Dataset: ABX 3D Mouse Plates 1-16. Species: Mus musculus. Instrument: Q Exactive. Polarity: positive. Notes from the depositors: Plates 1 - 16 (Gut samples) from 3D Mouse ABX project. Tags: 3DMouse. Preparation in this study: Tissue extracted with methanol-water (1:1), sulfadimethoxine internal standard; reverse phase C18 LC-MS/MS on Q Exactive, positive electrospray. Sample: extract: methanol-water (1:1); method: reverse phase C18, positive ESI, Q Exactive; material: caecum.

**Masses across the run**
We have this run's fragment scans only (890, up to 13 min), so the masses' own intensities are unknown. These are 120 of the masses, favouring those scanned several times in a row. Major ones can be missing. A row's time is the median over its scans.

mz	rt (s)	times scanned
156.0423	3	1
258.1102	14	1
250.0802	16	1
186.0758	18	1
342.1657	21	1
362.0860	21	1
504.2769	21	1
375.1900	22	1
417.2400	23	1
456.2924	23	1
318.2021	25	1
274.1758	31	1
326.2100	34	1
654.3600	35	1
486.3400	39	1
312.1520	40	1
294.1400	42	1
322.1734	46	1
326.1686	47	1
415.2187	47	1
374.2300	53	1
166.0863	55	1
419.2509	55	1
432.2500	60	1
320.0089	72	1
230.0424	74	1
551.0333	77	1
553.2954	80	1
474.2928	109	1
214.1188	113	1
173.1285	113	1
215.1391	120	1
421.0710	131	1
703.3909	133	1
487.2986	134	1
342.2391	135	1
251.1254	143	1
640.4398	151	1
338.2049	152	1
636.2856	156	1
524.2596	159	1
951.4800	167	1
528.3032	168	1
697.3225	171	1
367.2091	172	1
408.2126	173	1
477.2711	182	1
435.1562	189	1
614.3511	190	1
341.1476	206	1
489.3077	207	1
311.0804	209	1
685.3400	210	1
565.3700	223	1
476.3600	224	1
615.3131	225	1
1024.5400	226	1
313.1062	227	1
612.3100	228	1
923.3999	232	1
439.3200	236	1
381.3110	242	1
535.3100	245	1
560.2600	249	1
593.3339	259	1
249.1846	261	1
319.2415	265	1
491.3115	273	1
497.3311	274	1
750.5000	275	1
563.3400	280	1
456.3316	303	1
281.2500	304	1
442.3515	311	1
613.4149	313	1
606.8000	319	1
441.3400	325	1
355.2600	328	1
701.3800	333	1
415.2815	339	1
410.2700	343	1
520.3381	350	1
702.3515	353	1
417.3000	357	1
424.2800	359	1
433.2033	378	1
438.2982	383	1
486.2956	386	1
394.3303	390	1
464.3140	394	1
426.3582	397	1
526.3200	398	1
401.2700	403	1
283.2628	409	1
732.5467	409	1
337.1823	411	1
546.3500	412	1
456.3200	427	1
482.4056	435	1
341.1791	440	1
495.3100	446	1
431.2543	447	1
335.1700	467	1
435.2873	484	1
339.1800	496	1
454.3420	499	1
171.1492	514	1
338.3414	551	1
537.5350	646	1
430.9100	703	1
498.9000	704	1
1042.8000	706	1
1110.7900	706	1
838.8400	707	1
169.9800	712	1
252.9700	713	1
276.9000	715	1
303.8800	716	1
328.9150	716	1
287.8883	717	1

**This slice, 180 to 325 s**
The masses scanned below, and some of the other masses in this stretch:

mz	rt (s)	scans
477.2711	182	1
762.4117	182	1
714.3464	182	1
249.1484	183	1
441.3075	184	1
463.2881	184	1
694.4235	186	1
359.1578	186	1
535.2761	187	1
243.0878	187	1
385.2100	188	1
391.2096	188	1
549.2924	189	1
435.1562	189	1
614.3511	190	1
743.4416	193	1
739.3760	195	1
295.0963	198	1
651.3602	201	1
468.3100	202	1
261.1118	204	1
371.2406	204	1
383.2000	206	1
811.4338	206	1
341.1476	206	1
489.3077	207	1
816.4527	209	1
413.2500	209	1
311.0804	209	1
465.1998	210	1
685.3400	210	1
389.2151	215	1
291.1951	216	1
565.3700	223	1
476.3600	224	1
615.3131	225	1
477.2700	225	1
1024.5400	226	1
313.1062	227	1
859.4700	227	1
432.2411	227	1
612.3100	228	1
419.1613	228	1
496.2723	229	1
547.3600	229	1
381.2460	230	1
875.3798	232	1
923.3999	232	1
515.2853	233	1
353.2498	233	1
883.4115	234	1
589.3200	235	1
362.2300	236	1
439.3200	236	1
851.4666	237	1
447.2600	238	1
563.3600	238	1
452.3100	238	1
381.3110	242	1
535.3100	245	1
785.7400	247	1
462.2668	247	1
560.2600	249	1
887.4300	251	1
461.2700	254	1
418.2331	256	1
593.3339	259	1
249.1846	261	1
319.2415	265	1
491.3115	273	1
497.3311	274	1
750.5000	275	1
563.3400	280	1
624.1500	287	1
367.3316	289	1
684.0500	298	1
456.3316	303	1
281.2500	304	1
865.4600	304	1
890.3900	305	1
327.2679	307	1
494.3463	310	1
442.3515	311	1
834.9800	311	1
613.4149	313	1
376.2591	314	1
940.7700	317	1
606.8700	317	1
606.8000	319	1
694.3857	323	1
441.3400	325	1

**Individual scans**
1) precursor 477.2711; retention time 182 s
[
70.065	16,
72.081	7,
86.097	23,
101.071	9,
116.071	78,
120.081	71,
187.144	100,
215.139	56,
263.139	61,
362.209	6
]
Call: C24H37N4O6+; most likely C24H36N4O6 as [M+H]+. No structure assigned. Estimated probability 1.00.
Ranked candidates for C24H36N4O6 [M+H]+:
- CCC(C)C(NC(=O)C(N)C(C)O)C(=O)NC(Cc1ccccc1)C(=O)N1CCCC1C(=O)O (in silico): 19%
- CC(C)CC(NC(=O)C(N)C(C)O)C(=O)NC(Cc1ccccc1)C(=O)N1CCCC1C(=O)O (in silico): 3%
- something else: 78%
Fragment ions:
- 362.209 = C19H28N3O4+
- 263.139 = C14H19N2O3+
- 215.139 = C10H19N2O3+
- 187.144 = C9H19N2O2+
- 120.081 = C8H10N+
- 116.071 = C5H10NO2+
- 101.071 = C4H9N2O+
- 86.097 = C5H12N+
- 72.081 = C4H10N+
- 70.065 = C4H8N+

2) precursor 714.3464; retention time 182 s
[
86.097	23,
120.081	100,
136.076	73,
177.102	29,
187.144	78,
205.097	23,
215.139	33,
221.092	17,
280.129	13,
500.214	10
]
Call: C34H48N7O10+; most likely C34H47N7O10 as [M+H]+. No structure assigned. Estimated probability 0.94.
Fragment ions:
- 500.214 = C24H30N5O7+
- 280.129 = C13H18N3O4+
- 221.092 = C11H13N2O3+
- 215.139 = C10H19N2O3+
- 205.097 = C11H13N2O2+
- 187.144 = C9H19N2O2+
- 177.102 = C10H13N2O+
- 136.076 = C8H10NO+
- 120.081 = C8H10N+
- 86.097 = C5H12N+

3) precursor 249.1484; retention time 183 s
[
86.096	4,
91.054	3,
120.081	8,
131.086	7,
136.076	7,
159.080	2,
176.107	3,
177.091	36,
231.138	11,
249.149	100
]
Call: Precursor ion composition C15H21O3+; no structure assigned.
Fragment ions:
- 249.149 = C15H21O3+ precursor
- 231.138 = C15H19O2+
- 177.091 = C11H13O2+
- 159.080 = C11H11O+
- 131.086 = C10H11+
- 91.054 = C7H7+

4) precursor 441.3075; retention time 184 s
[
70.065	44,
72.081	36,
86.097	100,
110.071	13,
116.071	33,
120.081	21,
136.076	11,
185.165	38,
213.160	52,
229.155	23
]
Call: C22H41N4O5+; most likely C22H40N4O5 as [M+H]+. No structure assigned. Estimated probability 0.99.
Fragment ions:
- 229.155 = C11H21N2O3+
- 213.160 = C11H21N2O2+
- 185.165 = C10H21N2O+
- 136.076 = C8H10NO+
- 120.081 = C8H10N+
- 116.071 = C5H10NO2+
- 110.071 = C5H8N3+
- 86.097 = C5H12N+
- 72.081 = C4H10N+
- 70.065 = C4H8N+

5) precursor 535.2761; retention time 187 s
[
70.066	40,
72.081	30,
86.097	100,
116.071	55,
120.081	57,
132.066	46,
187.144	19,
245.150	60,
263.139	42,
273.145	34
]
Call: Composition C26H39N4O8+; not identified further. Estimated probability 0.94.
Fragment ions:
- 273.145 = C12H21N2O5+
- 263.139 = C14H19N2O3+
- 245.150 = C11H21N2O4+
- 187.144 = C9H19N2O2+
- 132.066 = C5H10NO3+
- 120.081 = C8H10N+
- 116.071 = C5H10NO2+
- 86.097 = C5H12N+
- 72.081 = C4H10N+
- 70.066 = C4H8N+

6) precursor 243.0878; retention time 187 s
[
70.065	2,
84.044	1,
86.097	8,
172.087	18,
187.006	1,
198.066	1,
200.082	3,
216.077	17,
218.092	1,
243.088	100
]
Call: C12H10N4O2, seen as [M+H]+; assigned to lumichrome, Cc1cc2nc3[nH]c(=O)[nH]c(=O)c3nc2cc1C. Estimated probability 0.92. Likely class: Pteridines and derivatives.
Ranked candidates for C12H10N4O2 [M+H]+:
- lumichrome, Cc1cc2nc3[nH]c(=O)[nH]c(=O)c3nc2cc1C: 92%
- something else: 8%
Fragment ions:
- 243.088 = C12H11N4O2+ precursor
- 216.077 = C11H10N3O2+
- 200.082 = C11H10N3O+
- 198.066 = C11H8N3O+
- 172.087 = C10H10N3+
- 84.044 = C4H6NO+

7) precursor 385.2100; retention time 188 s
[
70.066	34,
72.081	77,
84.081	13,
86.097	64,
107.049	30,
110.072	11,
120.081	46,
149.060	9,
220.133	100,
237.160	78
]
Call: Low-mass fragments fit 120.081 C8H10N+, 110.072 C5H8N3+, 107.049 C7H7O+, 86.097 C5H12N+, 84.081 C5H10N+, 72.081 C4H10N+, 70.066 C4H8N+. Often a marker: 120.081 (phenylalanine immonium), 86.097 (leucine or isoleucine immonium), 70.066 (proline immonium); isomers are possible.

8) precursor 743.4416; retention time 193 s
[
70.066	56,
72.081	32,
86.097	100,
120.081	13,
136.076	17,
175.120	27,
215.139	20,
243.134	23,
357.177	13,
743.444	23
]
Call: Low-mass fragments fit 136.076 C8H10NO+, 120.081 C8H10N+, 86.097 C5H12N+, 72.081 C4H10N+, 70.066 C4H8N+. Often a marker: 136.076 (tyrosine immonium), 86.097 (leucine or isoleucine immonium), 70.066 (proline immonium); isomers are possible.

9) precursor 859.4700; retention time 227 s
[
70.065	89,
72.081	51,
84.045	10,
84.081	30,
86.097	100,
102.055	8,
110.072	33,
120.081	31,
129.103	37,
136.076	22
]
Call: Best ion formula, uncertain: C45H63N8O9+. Another ion of the same compound would help confirm this. Estimated probability 0.78.
Fragment ions:
- 136.076 = C8H10NO+
- 129.103 = C6H13N2O+
- 120.081 = C8H10N+
- 110.072 = C5H8N3+
- 102.055 = C4H8NO2+
- 86.097 = C5H12N+
- 84.081 = C5H10N+
- 84.045 = C4H6NO+
- 72.081 = C4H10N+
- 70.065 = C4H8N+

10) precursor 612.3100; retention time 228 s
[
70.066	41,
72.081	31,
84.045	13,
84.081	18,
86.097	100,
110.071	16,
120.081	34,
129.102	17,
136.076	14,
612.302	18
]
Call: Low-mass fragments fit 136.076 C8H10NO+, 129.102 C6H13N2O+, 120.081 C8H10N+, 110.071 C5H8N3+, 86.097 C5H12N+, 84.081 C5H10N+, 84.045 C4H6NO+, 72.081 C4H10N+, 70.066 C4H8N+. Often a marker: 120.081 (phenylalanine immonium), 110.071 (histidine immonium), 86.097 (leucine or isoleucine immonium); isomers are possible.

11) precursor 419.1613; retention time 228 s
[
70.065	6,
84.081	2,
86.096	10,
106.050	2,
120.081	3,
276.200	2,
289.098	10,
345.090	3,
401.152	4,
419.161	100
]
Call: C19H28N2NaO5S+; most likely C19H28N2O5S as [M+Na]+. No structure assigned. A better scan would help confirm this. Estimated probability 0.89.
Ranked candidates for C19H28N2O5S [M+Na]+:
- CC(C)(CO)C(O)C(=O)NCCC(=O)NCCSC(=O)Cc1ccccc1 (in silico): 17%
- something else: 83%
Fragment ions:
- 419.161 = C19H28N2NaO5S+ precursor
- 401.152 = C19H26N2NaO4S+
- 345.090 = C15H18N2NaO4S+
- 289.098 = C13H18N2NaO2S+
- 120.081 = C8H10N+
- 106.050 = C3H8NO3+
- 86.096 = C5H12N+
- 84.081 = C5H10N+
- 70.065 = C4H8N+

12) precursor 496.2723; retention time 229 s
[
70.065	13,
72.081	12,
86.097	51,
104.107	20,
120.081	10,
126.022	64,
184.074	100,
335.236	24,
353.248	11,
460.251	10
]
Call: Ranked ion formulas (unconfirmed): C26H42NO6S+, score 0.87. Under C26H42NO6S+: fragment formulas: 460.251 C26H38NO4S+, 353.248 C24H33O2+, 335.236 C24H31O+, 126.022 C2H8NO3S+, 120.081 C8H10N+, 104.107 C5H14NO+, 86.097 C5H12N+, 72.081 C4H10N+, 70.065 C4H8N+.

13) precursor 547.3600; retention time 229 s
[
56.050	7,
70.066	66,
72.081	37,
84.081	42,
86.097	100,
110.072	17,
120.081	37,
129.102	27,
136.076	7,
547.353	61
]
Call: Best ion formula, uncertain: C30H48N3O6+. What was isolated is the M+1 isotope of that ion. Estimated probability 0.59.

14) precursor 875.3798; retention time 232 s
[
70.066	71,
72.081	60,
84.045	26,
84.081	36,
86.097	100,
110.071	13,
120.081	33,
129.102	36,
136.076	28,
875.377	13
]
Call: Low-mass fragments fit 136.076 C8H10NO+, 129.102 C6H13N2O+, 120.081 C8H10N+, 110.071 C5H8N3+, 86.097 C5H12N+, 84.081 C5H10N+, 84.045 C4H6NO+, 72.081 C4H10N+, 70.066 C4H8N+. Often a marker: 136.076 (tyrosine immonium), 120.081 (phenylalanine immonium), 86.097 (leucine or isoleucine immonium); isomers are possible.

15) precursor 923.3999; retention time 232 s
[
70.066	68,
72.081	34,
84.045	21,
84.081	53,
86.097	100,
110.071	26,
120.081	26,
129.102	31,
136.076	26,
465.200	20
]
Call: Low-mass fragments fit 136.076 C8H10NO+, 129.102 C6H13N2O+, 120.081 C8H10N+, 110.071 C5H8N3+, 86.097 C5H12N+, 84.081 C5H10N+, 84.045 C4H6NO+, 72.081 C4H10N+, 70.066 C4H8N+. Often a marker: 136.076 (tyrosine immonium), 120.081 (phenylalanine immonium), 110.071 (histidine immonium); isomers are possible.

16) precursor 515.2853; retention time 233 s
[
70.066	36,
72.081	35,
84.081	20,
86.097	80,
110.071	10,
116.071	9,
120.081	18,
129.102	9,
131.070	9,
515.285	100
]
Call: Best ion formula, uncertain: C26H44NO7S+. What was isolated is the M+1 isotope of that ion. Estimated probability 0.83.

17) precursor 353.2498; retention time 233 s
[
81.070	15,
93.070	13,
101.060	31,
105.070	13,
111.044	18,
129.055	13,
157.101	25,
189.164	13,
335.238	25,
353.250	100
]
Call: Low-mass fragments fit 111.044 C6H7O2+, 105.070 C8H9+, 101.060 C5H9O2+, 93.070 C7H9+, 81.070 C6H9+.

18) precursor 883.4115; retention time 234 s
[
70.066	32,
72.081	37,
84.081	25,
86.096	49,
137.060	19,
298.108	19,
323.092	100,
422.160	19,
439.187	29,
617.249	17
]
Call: Low-mass fragments fit 86.096 C5H12N+, 84.081 C5H10N+, 72.081 C4H10N+, 70.066 C4H8N+. Often a marker: 86.096 (leucine or isoleucine immonium), 84.081 (lysine or pipecolate immonium), 70.066 (proline immonium); isomers are possible.

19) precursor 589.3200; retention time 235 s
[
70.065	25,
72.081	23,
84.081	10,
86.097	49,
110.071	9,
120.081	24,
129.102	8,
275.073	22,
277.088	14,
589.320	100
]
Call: Low-mass fragments fit 129.102 C6H13N2O+, 120.081 C8H10N+, 110.071 C5H8N3+, 86.097 C5H12N+, 84.081 C5H10N+, 72.081 C4H10N+, 70.065 C4H8N+. Often a marker: 120.081 (phenylalanine immonium), 110.071 (histidine immonium), 86.097 (leucine or isoleucine immonium); isomers are possible. Ranked ion formulas (unconfirmed): C25H45N6O10+, score 0.13.

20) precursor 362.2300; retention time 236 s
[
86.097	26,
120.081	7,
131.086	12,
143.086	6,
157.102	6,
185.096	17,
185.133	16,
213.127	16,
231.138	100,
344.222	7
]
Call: Best ion formula, uncertain: C21H32NO4+. Estimated probability 0.76.
Fragment ions:
- 344.222 = C21H30NO3+
- 231.138 = C15H19O2+
- 213.127 = C15H17O+
- 185.133 = C14H17+
- 185.096 = C13H13O+
- 157.102 = C12H13+
- 143.086 = C11H11+
- 131.086 = C10H11+
- 120.081 = C8H10N+
- 86.097 = C5H12N+

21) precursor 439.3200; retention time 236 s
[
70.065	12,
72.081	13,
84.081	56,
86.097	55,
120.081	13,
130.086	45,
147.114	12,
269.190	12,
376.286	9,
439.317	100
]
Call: Low-mass fragments fit 120.081 C8H10N+, 86.097 C5H12N+, 84.081 C5H10N+, 72.081 C4H10N+, 70.065 C4H8N+. Often a marker: 120.081 (phenylalanine immonium), 86.097 (leucine or isoleucine immonium), 84.081 (lysine or pipecolate immonium); isomers are possible.

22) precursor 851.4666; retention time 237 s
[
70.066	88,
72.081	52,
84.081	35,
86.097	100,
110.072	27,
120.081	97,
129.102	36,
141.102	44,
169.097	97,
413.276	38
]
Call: C43H63N8O10+; most likely C43H62N8O10 as [M+H]+. No structure assigned. Estimated probability 0.84.
Ranked candidates for C43H62N8O10 [M+H]+:
- CC(C)CC(NC(=O)C(CC(C)C)NC(=O)C(C)NC(=O)C1CCCN1C(=O)C(Cc1ccccc1)NC(=O)CNC(=O)C(CO)NC(=O)C(N)Cc1ccccc1)C(=O)O (in silico): 10%
- something else: 90%
Fragment ions:
- 169.097 = C8H13N2O2+
- 141.102 = C7H13N2O+
- 129.102 = C6H13N2O+
- 120.081 = C8H10N+
- 110.072 = C5H8N3+
- 86.097 = C5H12N+
- 84.081 = C5H10N+
- 72.081 = C4H10N+
- 70.066 = C4H8N+

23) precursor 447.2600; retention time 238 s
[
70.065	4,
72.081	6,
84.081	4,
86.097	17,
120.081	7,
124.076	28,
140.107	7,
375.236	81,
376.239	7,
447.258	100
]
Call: Low-mass fragments fit 124.076 C7H10NO+, 120.081 C8H10N+, 86.097 C5H12N+, 72.081 C4H10N+. Often a marker: 86.097 (leucine or isoleucine immonium); isomers are possible.

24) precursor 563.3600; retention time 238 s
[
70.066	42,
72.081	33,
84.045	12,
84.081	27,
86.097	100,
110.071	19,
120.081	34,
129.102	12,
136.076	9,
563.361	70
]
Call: Best ion formula, uncertain: C28H53N2O7S+. What was isolated is the M+2 isotope of that ion. Estimated probability 0.72.

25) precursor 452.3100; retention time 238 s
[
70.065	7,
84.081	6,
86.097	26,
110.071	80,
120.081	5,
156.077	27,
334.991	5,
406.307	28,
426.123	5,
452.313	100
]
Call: Best ion formula, uncertain: C24H42N3O5+. Estimated probability 0.62.
Ranked candidates for C24H41N3O5 [M+H]+:
- O=C(O)CCCCCCCCCCCCCCCCC(=O)NC(Cc1cnc[nH]1)C(=O)O (in silico): 21%
- something else: 79%
Fragment ions:
- 452.313 = C24H42N3O5+ precursor
- 406.307 = C23H40N3O3+
- 156.077 = C6H10N3O2+
- 120.081 = C8H10N+
- 110.071 = C5H8N3+
- 86.097 = C5H12N+
- 84.081 = C5H10N+
- 70.065 = C4H8N+

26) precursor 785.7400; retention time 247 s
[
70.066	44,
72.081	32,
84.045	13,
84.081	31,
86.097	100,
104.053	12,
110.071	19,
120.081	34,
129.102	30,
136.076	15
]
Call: Low-mass fragments fit 136.076 C8H10NO+, 129.102 C6H13N2O+, 120.081 C8H10N+, 110.071 C5H8N3+, 86.097 C5H12N+, 84.081 C5H10N+, 84.045 C4H6NO+, 72.081 C4H10N+, 70.066 C4H8N+. Often a marker: 136.076 (tyrosine immonium), 120.081 (phenylalanine immonium), 110.071 (histidine immonium); isomers are possible.

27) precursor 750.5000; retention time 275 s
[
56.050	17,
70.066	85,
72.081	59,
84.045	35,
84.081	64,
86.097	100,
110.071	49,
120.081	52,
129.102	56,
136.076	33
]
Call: Low-mass fragments fit 136.076 C8H10NO+, 129.102 C6H13N2O+, 120.081 C8H10N+, 110.071 C5H8N3+, 86.097 C5H12N+, 84.081 C5H10N+, 84.045 C4H6NO+, 72.081 C4H10N+, 70.066 C4H8N+, 56.050 C3H6N+. Often a marker: 136.076 (tyrosine immonium), 120.081 (phenylalanine immonium), 110.071 (histidine immonium); isomers are possible.

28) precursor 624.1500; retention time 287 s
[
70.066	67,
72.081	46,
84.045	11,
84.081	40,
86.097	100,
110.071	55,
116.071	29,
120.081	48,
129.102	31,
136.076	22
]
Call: Low-mass fragments fit 136.076 C8H10NO+, 129.102 C6H13N2O+, 120.081 C8H10N+, 116.071 C5H10NO2+, 110.071 C5H8N3+, 86.097 C5H12N+, 84.081 C5H10N+, 84.045 C4H6NO+, 72.081 C4H10N+, 70.066 C4H8N+. Often a marker: 136.076 (tyrosine immonium), 120.081 (phenylalanine immonium), 110.071 (histidine immonium); isomers are possible. Ranked ion formulas (unconfirmed): C26H30N3O13S+, score 0.21.

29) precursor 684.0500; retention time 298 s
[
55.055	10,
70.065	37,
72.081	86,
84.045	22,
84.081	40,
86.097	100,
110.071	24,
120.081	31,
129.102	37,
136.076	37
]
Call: Low-mass fragments fit 136.076 C8H10NO+, 129.102 C6H13N2O+, 120.081 C8H10N+, 110.071 C5H8N3+, 86.097 C5H12N+, 84.081 C5H10N+, 84.045 C4H6NO+, 72.081 C4H10N+, 70.065 C4H8N+, 55.055 C4H7+. Often a marker: 136.076 (tyrosine immonium), 120.081 (phenylalanine immonium), 110.071 (histidine immonium); isomers are possible.

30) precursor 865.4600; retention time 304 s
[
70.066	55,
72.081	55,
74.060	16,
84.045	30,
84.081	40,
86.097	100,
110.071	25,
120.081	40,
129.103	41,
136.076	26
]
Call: Low-mass fragments fit 136.076 C8H10NO+, 129.103 C6H13N2O+, 120.081 C8H10N+, 110.071 C5H8N3+, 86.097 C5H12N+, 84.081 C5H10N+, 84.045 C4H6NO+, 74.060 C3H8NO+, 72.081 C4H10N+, 70.066 C4H8N+. Often a marker: 136.076 (tyrosine immonium), 120.081 (phenylalanine immonium), 110.071 (histidine immonium); isomers are possible.

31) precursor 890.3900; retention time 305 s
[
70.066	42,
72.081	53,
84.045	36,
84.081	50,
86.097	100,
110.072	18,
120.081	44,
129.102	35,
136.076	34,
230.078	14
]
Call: Low-mass fragments fit 136.076 C8H10NO+, 129.102 C6H13N2O+, 120.081 C8H10N+, 110.072 C5H8N3+, 86.097 C5H12N+, 84.081 C5H10N+, 84.045 C4H6NO+, 72.081 C4H10N+, 70.066 C4H8N+. Often a marker: 136.076 (tyrosine immonium), 120.081 (phenylalanine immonium), 110.072 (histidine immonium); isomers are possible.

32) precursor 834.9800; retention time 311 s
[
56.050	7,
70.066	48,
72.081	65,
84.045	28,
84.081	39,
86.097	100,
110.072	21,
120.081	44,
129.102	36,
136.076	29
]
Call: Low-mass fragments fit 136.076 C8H10NO+, 129.102 C6H13N2O+, 120.081 C8H10N+, 86.097 C5H12N+, 84.081 C5H10N+, 84.045 C4H6NO+, 72.081 C4H10N+, 70.066 C4H8N+, 56.050 C3H6N+. Often a marker: 136.076 (tyrosine immonium), 120.081 (phenylalanine immonium), 86.097 (leucine or isoleucine immonium); isomers are possible.

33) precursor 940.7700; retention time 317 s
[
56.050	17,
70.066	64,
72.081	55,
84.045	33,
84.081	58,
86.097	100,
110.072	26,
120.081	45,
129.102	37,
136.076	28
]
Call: Low-mass fragments fit 136.076 C8H10NO+, 129.102 C6H13N2O+, 120.081 C8H10N+, 110.072 C5H8N3+, 86.097 C5H12N+, 84.081 C5H10N+, 84.045 C4H6NO+, 72.081 C4H10N+, 70.066 C4H8N+, 56.050 C3H6N+. Often a marker: 136.076 (tyrosine immonium), 120.081 (phenylalanine immonium), 110.072 (histidine immonium); isomers are possible.

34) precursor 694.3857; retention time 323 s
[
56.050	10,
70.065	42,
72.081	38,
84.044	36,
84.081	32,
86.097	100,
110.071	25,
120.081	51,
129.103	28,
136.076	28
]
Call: Low-mass fragments fit 136.076 C8H10NO+, 129.103 C6H13N2O+, 120.081 C8H10N+, 110.071 C5H8N3+, 86.097 C5H12N+, 84.081 C5H10N+, 84.044 C4H6NO+, 72.081 C4H10N+, 70.065 C4H8N+, 56.050 C3H6N+. Often a marker: 136.076 (tyrosine immonium), 120.081 (phenylalanine immonium), 110.071 (histidine immonium); isomers are possible.

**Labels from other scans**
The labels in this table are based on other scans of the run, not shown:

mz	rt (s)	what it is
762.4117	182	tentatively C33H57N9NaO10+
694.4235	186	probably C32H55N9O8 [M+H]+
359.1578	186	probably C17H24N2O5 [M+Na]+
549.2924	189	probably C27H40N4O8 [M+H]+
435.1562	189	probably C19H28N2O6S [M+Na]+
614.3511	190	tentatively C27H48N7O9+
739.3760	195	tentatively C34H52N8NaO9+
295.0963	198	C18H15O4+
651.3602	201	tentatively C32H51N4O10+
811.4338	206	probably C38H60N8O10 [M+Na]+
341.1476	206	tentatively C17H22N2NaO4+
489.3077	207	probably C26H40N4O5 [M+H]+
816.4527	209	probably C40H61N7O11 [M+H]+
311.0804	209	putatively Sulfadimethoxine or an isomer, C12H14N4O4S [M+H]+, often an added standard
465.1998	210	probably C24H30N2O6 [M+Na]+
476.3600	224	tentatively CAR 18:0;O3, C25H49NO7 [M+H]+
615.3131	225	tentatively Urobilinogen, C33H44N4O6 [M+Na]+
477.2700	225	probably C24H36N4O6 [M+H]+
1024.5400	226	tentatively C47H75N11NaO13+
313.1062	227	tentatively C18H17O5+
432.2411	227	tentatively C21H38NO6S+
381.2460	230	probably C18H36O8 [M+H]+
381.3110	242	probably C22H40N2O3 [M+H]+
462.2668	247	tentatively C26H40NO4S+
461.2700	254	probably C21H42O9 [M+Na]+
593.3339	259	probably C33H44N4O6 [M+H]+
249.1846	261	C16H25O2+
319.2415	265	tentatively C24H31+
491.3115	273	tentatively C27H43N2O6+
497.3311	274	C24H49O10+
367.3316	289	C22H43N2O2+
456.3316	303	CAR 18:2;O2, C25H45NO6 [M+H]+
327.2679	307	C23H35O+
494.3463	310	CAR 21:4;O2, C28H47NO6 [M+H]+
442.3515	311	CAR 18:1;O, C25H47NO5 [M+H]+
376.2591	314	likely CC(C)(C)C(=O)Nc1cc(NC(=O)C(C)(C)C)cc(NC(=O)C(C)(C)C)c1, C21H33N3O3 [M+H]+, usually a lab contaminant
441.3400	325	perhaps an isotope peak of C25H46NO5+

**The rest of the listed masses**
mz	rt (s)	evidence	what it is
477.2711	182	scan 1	probably C24H36N4O6 [M+H]+
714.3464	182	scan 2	probably C34H47N7O10 [M+H]+
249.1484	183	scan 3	C15H21O3+
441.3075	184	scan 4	probably C22H40N4O5 [M+H]+
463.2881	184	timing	probably [M+Na]+ of the molecule that gives 441.3075 (C22H40N4O5)
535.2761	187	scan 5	C26H39N4O8+
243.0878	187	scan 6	lumichrome, C12H10N4O2 [M+H]+
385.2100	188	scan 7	unassigned
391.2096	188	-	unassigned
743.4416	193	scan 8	unassigned
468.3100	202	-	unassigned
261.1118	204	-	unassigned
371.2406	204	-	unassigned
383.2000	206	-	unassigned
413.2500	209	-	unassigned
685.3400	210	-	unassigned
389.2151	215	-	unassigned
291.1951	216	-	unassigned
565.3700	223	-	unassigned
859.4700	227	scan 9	tentatively C45H63N8O9+
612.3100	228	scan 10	unassigned
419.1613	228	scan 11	probably C19H28N2O5S [M+Na]+
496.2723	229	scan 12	unassigned
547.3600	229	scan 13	perhaps an isotope peak of C30H48N3O6+
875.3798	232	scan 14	unassigned
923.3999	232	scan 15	unassigned
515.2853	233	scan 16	perhaps an isotope peak of C26H44NO7S+
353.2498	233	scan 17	unassigned
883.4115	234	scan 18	unassigned
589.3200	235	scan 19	unassigned
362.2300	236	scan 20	tentatively C21H32NO4+
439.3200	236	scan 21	unassigned
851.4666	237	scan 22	probably C43H62N8O10 [M+H]+
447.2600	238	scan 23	unassigned
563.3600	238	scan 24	perhaps an isotope peak of C28H53N2O7S+
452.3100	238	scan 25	tentatively C24H42N3O5+
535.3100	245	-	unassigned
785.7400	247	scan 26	unassigned
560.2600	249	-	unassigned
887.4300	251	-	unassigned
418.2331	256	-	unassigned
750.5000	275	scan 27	unassigned
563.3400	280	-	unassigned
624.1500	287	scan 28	unassigned
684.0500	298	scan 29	unassigned
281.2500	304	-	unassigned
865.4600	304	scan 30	unassigned
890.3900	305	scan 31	unassigned
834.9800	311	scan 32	unassigned
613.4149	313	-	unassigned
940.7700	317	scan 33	unassigned
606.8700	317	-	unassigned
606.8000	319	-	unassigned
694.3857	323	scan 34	unassigned

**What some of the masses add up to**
- At 184 s, 2 masses probably come from one molecule, C22H40N4O5: 441.3075 [M+H]+ and 463.2881 [M+Na]+.